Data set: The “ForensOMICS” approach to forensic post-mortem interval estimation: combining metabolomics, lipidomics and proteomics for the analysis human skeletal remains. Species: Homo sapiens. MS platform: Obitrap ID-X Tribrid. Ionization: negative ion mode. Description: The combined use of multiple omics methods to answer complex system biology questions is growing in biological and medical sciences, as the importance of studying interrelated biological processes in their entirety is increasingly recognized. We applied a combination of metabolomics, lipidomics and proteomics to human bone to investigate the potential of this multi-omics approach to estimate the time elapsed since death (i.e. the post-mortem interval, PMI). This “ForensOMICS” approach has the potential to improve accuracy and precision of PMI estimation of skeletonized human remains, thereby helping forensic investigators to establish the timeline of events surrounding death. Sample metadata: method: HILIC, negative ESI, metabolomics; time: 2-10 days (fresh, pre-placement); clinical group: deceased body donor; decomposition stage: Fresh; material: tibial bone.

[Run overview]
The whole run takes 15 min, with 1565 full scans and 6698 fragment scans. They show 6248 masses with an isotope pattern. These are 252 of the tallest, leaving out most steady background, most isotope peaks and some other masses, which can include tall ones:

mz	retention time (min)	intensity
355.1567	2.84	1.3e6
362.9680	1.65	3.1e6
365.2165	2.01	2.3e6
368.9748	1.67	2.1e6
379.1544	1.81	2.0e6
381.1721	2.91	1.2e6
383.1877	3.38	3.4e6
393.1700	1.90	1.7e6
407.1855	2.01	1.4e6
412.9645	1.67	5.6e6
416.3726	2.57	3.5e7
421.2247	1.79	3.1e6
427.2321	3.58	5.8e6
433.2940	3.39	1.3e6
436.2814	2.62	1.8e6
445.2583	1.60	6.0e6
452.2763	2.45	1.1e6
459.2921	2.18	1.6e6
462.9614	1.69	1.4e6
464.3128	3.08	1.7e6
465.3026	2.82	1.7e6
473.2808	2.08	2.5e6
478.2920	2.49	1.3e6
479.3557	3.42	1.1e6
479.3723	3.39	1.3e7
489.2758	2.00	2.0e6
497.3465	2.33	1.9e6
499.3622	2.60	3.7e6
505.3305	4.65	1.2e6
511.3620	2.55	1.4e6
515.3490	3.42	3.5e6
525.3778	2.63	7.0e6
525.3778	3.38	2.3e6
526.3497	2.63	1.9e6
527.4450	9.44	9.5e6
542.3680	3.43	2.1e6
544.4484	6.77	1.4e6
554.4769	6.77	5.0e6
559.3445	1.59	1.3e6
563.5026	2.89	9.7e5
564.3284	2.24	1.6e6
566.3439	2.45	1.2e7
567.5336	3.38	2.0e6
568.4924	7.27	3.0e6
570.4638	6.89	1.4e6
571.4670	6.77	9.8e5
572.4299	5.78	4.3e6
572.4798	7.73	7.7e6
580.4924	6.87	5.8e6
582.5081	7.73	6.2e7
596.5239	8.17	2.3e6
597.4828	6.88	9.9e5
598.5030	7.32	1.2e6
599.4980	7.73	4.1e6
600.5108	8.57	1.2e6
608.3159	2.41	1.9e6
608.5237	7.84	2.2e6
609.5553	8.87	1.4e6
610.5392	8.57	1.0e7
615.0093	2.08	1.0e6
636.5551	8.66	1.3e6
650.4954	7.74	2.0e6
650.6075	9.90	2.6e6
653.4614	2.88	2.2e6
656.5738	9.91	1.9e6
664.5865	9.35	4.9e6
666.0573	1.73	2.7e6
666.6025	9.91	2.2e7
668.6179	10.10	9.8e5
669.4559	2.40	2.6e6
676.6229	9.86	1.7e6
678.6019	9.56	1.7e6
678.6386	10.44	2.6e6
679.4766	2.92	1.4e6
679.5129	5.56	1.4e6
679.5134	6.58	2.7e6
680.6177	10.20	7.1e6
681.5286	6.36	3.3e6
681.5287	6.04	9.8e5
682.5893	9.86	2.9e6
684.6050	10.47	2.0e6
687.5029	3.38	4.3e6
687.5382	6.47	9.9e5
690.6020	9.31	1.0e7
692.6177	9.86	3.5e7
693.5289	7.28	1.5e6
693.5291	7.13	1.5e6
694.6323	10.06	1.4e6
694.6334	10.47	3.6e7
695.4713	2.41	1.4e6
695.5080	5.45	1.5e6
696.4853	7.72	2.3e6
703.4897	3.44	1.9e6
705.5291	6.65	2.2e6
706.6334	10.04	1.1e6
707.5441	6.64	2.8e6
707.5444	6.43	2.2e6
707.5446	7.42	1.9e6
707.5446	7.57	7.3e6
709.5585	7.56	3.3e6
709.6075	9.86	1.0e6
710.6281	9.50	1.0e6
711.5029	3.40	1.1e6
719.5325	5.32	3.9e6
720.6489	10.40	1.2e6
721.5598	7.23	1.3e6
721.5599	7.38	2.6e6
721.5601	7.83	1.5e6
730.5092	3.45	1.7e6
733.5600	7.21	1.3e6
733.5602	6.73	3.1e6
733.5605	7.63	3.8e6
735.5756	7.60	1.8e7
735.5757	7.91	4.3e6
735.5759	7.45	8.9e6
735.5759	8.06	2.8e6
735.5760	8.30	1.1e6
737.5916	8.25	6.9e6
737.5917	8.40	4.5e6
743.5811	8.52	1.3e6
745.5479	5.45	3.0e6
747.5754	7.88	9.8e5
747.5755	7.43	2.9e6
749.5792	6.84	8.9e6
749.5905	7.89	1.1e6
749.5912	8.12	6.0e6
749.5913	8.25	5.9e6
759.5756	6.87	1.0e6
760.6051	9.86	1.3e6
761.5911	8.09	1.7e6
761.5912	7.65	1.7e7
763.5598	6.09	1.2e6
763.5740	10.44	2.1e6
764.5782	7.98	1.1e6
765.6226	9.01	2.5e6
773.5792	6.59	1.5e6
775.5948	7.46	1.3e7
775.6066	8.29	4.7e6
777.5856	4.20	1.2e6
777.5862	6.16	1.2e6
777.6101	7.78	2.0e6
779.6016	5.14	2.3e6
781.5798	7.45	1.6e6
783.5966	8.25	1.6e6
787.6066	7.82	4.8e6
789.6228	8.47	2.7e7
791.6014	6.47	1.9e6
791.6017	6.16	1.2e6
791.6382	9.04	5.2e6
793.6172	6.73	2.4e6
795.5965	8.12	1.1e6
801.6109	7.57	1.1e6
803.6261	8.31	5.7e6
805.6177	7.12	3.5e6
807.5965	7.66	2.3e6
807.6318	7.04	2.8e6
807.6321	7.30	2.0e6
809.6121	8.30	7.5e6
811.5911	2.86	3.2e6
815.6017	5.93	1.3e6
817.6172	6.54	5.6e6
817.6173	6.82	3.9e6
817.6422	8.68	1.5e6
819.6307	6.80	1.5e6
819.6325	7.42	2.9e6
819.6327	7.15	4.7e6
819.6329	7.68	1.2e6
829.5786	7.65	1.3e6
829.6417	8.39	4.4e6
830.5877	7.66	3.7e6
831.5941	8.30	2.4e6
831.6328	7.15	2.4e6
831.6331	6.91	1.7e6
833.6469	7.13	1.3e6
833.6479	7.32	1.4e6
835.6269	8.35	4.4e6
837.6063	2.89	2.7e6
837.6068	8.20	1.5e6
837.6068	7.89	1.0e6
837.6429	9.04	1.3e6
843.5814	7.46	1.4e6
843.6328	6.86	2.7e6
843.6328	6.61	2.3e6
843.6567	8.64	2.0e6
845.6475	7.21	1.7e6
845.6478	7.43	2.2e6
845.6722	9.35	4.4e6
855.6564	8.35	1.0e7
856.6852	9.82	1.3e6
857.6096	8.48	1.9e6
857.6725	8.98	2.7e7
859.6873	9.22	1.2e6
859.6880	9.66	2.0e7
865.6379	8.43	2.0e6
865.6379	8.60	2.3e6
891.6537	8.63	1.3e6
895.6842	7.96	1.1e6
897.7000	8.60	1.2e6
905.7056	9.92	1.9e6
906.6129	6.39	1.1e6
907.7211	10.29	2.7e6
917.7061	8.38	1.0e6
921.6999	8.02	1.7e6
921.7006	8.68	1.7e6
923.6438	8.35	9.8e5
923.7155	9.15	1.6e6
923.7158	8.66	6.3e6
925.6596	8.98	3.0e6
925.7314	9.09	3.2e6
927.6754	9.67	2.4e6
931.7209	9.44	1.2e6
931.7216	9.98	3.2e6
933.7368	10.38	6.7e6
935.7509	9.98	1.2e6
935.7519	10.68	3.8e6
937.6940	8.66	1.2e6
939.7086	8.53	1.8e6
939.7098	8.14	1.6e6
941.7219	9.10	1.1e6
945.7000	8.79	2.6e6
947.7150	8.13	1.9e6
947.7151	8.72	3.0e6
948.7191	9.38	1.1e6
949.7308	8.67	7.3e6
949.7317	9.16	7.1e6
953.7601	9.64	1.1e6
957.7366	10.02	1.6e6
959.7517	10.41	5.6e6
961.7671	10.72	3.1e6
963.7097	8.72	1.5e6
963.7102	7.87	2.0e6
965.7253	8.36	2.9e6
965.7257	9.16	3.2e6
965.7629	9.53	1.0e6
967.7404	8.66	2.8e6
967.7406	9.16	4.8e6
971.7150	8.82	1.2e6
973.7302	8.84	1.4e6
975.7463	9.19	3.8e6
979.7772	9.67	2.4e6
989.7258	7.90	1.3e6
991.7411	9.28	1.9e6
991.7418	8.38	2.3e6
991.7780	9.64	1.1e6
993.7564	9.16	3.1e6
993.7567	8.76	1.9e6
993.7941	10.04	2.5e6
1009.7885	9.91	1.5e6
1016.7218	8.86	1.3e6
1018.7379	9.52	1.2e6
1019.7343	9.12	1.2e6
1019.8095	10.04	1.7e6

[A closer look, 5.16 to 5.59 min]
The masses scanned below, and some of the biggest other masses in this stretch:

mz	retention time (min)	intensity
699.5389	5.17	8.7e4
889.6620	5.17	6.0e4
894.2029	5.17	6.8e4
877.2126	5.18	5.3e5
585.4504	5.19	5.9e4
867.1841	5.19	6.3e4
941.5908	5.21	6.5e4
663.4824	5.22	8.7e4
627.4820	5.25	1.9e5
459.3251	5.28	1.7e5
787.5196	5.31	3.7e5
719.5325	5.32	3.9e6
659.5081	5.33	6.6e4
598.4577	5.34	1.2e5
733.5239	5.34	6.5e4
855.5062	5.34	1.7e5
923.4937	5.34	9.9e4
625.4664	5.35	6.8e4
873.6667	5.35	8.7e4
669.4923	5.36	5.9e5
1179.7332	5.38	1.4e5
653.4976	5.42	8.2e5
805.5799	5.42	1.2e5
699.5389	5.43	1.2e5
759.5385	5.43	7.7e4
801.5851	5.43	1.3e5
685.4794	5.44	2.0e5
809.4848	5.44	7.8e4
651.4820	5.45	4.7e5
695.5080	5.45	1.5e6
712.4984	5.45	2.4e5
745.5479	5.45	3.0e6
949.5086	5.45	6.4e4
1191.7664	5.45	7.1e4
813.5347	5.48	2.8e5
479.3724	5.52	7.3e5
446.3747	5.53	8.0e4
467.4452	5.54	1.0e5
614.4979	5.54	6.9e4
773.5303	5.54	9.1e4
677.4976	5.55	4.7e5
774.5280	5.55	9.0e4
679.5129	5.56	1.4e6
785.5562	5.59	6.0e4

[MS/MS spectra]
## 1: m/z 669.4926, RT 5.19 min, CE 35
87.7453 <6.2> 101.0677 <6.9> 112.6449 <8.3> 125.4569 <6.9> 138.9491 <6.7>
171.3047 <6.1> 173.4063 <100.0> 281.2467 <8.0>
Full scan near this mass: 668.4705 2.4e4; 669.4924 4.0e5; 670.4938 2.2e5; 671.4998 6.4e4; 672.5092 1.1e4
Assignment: Best ion formula, uncertain: C38H69O9-. Another ion of the same compound would help confirm this. Much of the strong signal is not assigned to this ion.

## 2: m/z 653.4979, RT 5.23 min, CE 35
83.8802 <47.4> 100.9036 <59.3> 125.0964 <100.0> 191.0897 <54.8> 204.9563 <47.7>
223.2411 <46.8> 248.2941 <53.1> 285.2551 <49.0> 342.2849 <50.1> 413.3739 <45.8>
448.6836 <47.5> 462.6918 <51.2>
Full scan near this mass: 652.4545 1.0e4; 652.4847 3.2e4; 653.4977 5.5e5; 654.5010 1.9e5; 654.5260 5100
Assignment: Best ion formula, uncertain: C38H69O8-. A better scan would help confirm this. Much of the strong signal is not assigned to this ion.

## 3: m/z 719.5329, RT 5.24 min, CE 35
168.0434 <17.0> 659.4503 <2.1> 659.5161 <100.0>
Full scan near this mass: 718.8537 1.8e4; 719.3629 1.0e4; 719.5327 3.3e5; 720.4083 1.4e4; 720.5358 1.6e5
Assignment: Best ion formula, uncertain: C38H76N2O8P-.

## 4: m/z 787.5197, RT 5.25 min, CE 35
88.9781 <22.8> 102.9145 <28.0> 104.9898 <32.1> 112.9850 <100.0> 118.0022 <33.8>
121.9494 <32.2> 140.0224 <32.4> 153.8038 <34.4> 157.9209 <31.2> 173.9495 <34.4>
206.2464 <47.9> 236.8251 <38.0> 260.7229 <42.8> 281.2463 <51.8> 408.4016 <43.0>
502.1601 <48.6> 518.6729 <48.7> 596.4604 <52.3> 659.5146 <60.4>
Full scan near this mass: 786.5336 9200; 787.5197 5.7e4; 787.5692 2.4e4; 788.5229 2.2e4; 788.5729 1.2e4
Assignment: Best ion formula, uncertain: C39H77N2NaO10P-. Another ion of the same compound would help confirm this.

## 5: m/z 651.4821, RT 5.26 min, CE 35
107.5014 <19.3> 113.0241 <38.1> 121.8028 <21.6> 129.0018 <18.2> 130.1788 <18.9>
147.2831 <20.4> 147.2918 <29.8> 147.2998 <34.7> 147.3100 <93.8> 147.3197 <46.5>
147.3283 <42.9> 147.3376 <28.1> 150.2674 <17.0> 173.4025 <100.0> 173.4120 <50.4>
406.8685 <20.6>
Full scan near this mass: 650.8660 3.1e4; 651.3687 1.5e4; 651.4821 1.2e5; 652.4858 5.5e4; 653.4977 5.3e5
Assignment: Composition C38H67O8-; not identified further. Much of the strong signal is not assigned to this ion.

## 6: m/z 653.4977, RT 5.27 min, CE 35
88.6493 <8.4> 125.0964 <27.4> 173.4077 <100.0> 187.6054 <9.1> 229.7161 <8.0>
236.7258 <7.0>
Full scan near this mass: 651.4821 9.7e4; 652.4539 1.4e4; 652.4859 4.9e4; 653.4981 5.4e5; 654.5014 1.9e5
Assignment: Best ion formula, uncertain: C38H69O8-. A better scan would help confirm this. Much of the strong signal is not assigned to this ion.

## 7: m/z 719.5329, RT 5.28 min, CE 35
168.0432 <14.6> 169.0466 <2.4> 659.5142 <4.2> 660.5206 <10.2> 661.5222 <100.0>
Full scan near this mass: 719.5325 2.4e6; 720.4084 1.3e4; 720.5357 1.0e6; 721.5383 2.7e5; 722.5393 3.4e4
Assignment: Best ion formula, uncertain: C38H76N2O8P-. A better scan would help confirm this.

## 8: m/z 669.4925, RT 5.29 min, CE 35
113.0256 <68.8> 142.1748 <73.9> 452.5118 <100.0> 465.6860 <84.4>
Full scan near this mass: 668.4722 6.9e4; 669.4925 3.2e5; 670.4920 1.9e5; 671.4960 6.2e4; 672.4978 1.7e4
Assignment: Best ion formula, uncertain: C38H69O9-. Another ion of the same compound would help confirm this. Much of the strong signal is not assigned to this ion.

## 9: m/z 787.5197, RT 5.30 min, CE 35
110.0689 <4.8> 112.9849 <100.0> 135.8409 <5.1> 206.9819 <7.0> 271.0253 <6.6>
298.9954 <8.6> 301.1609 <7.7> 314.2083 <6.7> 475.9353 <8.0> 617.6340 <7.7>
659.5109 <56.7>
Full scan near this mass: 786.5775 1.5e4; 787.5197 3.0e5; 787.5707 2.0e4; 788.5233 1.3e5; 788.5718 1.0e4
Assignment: Best ion formula, uncertain: C39H77N2NaO10P-. Another ion of the same compound would help confirm this. Estimated probability 0.72.
Peaks: 112.9849 C2H2NaO4- | 659.5109 C36H72N2O6P-

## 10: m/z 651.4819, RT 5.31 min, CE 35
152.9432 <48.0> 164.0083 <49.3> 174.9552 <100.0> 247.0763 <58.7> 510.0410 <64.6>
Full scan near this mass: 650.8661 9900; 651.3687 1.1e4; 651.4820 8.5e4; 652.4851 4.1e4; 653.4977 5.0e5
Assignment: Best ion formula, uncertain: C38H67O8-. Much of the strong signal is not assigned to this ion.

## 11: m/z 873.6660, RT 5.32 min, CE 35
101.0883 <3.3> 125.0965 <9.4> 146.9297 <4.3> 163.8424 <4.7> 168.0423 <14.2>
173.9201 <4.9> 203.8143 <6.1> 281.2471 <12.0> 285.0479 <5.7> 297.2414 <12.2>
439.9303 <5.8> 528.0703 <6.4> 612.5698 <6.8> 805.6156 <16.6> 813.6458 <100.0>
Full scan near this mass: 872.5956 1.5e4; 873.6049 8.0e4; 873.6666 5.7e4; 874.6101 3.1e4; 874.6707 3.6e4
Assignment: Probably SM 42:2;O3, C47H93N2O7P, as [M+HCOO]-. Estimated probability 0.77. The spectrum may be mixed.
Peaks: 125.0965 C8H13O- | 168.0423 C4H11NO4P- | 281.2471 C18H33O2- | 285.0479 C7H14N2O8P- | 297.2414 C18H33O3- | 612.5698 C41H74NO2- | 813.6458 C46H90N2O7P- loss of C2H4O2

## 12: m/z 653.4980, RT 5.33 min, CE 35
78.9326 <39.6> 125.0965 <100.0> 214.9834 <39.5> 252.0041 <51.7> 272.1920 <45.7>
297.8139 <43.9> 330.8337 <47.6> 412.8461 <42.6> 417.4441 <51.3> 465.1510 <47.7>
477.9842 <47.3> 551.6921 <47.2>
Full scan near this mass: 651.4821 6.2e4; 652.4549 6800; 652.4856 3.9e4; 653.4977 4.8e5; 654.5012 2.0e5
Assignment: Best ion formula, uncertain: C38H69O8-. Much of the strong signal is not assigned to this ion.

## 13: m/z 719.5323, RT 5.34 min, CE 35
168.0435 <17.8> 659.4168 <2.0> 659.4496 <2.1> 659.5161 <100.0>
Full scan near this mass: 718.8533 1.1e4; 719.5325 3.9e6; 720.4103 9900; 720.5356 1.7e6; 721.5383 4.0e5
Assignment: Best ion formula, uncertain: C38H76N2O8P-.

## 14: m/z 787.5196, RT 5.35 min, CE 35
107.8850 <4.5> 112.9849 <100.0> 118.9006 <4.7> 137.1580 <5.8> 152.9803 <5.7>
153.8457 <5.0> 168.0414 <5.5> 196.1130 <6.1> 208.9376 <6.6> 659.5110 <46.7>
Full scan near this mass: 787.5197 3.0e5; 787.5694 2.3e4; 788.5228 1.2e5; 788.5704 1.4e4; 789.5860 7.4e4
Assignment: Best ion formula, uncertain: C39H77N2NaO10P-. Another ion of the same compound would help confirm this. Estimated probability 0.72.
Peaks: 112.9849 C2H2NaO4- | 152.9803 C4H2NaO5- | 196.1130 C14H14N- | 659.5110 C36H72N2O6P-

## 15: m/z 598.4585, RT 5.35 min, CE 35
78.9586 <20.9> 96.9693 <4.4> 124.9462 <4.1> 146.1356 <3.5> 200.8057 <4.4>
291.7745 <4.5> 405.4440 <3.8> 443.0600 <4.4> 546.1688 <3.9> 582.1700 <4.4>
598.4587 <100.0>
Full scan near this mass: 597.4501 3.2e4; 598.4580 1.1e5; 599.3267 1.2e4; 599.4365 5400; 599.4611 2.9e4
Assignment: Ranked ion formulas (unconfirmed): C34H65NO5P- 0.28. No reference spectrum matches.

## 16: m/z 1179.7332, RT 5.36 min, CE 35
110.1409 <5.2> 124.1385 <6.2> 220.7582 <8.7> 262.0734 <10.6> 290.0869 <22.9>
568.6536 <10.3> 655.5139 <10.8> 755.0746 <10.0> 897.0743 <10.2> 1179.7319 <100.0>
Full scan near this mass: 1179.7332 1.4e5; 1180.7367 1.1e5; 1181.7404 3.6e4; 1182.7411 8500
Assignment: C59H107N2O21-; most likely C59H108N2O21 as [M-H]-. No structure assigned.

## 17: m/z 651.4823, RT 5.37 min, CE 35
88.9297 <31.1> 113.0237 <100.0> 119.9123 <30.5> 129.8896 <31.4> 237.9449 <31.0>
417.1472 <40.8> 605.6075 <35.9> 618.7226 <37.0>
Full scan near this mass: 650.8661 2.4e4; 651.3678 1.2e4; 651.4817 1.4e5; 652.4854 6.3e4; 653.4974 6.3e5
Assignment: Best ion formula, uncertain: C38H67O8-. Much of the strong signal is not assigned to this ion.

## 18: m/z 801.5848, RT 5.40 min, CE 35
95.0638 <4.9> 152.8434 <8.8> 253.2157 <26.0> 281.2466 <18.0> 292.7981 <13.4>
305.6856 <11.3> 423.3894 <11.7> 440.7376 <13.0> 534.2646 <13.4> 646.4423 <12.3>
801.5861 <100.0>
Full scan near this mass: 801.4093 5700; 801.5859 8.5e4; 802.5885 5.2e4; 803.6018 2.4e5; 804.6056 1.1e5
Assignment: Best ion formula, uncertain: C48H81O9-. A better scan would help confirm this.

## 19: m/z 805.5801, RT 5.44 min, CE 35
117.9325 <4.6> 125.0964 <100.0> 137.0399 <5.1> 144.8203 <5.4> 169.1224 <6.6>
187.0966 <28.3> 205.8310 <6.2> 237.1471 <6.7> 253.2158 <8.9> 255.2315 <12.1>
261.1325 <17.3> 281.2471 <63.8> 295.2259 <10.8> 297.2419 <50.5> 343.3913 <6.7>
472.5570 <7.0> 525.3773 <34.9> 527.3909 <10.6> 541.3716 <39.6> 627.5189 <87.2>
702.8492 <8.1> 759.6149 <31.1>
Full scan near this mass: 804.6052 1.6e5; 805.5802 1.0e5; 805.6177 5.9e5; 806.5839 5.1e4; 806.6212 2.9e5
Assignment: No confident formula. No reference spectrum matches. The spectrum may be mixed.

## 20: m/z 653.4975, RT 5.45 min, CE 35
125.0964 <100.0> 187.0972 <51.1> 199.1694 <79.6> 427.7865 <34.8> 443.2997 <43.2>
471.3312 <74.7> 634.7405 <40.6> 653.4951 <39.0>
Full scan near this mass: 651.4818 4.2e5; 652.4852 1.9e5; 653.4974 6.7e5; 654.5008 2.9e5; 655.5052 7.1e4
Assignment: Best ion formula, uncertain: C38H69O8-. Estimated probability 0.65.
Peaks: 125.0964 C8H13O- | 187.0972 C9H15O4- | 199.1694 C12H23O2- | 443.2997 C24H43O7- | 471.3312 C26H47O7- | 653.4951 C38H69O8- (precursor)

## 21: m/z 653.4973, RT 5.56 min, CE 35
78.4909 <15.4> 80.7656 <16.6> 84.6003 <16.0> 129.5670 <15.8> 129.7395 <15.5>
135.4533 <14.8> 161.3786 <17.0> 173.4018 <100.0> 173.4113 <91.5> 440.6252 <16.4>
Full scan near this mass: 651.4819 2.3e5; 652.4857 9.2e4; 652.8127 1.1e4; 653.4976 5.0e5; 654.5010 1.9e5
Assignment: Best ion formula, uncertain: C38H69O8-. A better scan would help confirm this. Much of the strong signal is not assigned to this ion.

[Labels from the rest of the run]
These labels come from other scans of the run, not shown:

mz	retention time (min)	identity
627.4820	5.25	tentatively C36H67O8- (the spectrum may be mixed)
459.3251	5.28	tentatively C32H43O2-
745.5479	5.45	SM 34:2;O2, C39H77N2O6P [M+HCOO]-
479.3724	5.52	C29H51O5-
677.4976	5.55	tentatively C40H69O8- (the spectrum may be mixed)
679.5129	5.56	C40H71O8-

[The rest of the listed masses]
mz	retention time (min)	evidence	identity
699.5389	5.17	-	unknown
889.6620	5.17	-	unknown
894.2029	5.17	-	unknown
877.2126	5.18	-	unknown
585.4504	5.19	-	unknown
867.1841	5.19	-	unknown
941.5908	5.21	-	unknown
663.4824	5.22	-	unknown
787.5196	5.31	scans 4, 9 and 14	tentatively C39H77N2NaO10P-
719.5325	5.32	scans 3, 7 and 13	tentatively C38H76N2O8P-
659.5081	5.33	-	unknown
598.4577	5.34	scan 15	unknown
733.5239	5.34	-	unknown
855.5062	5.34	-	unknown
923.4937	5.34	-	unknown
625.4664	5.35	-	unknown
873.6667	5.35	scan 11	likely SM 42:2;O3, C47H93N2O7P [M+HCOO]- (the spectrum may be mixed)
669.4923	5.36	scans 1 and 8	tentatively C38H69O9- (the spectrum may be mixed)
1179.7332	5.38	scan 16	probably C59H108N2O21 [M-H]-
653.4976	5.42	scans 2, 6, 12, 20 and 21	tentatively C38H69O8- (the spectrum may be mixed)
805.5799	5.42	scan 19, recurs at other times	unknown (perhaps background, or a peak's tail)
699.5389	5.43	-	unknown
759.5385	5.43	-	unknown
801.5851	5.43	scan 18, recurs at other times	tentatively C48H81O9- (perhaps background, or a peak's tail)
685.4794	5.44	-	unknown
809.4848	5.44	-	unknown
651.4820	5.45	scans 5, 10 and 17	probably C38H67O8- (the spectrum may be mixed)
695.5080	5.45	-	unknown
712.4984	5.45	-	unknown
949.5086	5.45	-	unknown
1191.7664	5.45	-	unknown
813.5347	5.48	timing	probably [M+HCOO+HCOONa]- of the molecule that gives 745.5479 (SM 34:2;O2)
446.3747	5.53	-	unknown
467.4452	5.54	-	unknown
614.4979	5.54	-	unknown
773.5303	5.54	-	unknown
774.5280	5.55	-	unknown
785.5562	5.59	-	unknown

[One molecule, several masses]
- At 5.45 min, 2 masses probably come from one molecule, SM 34:2;O2 (C39H77N2O6P): 745.5479 [M+HCOO]- and 813.5347 [M+HCOO+HCOONa]-.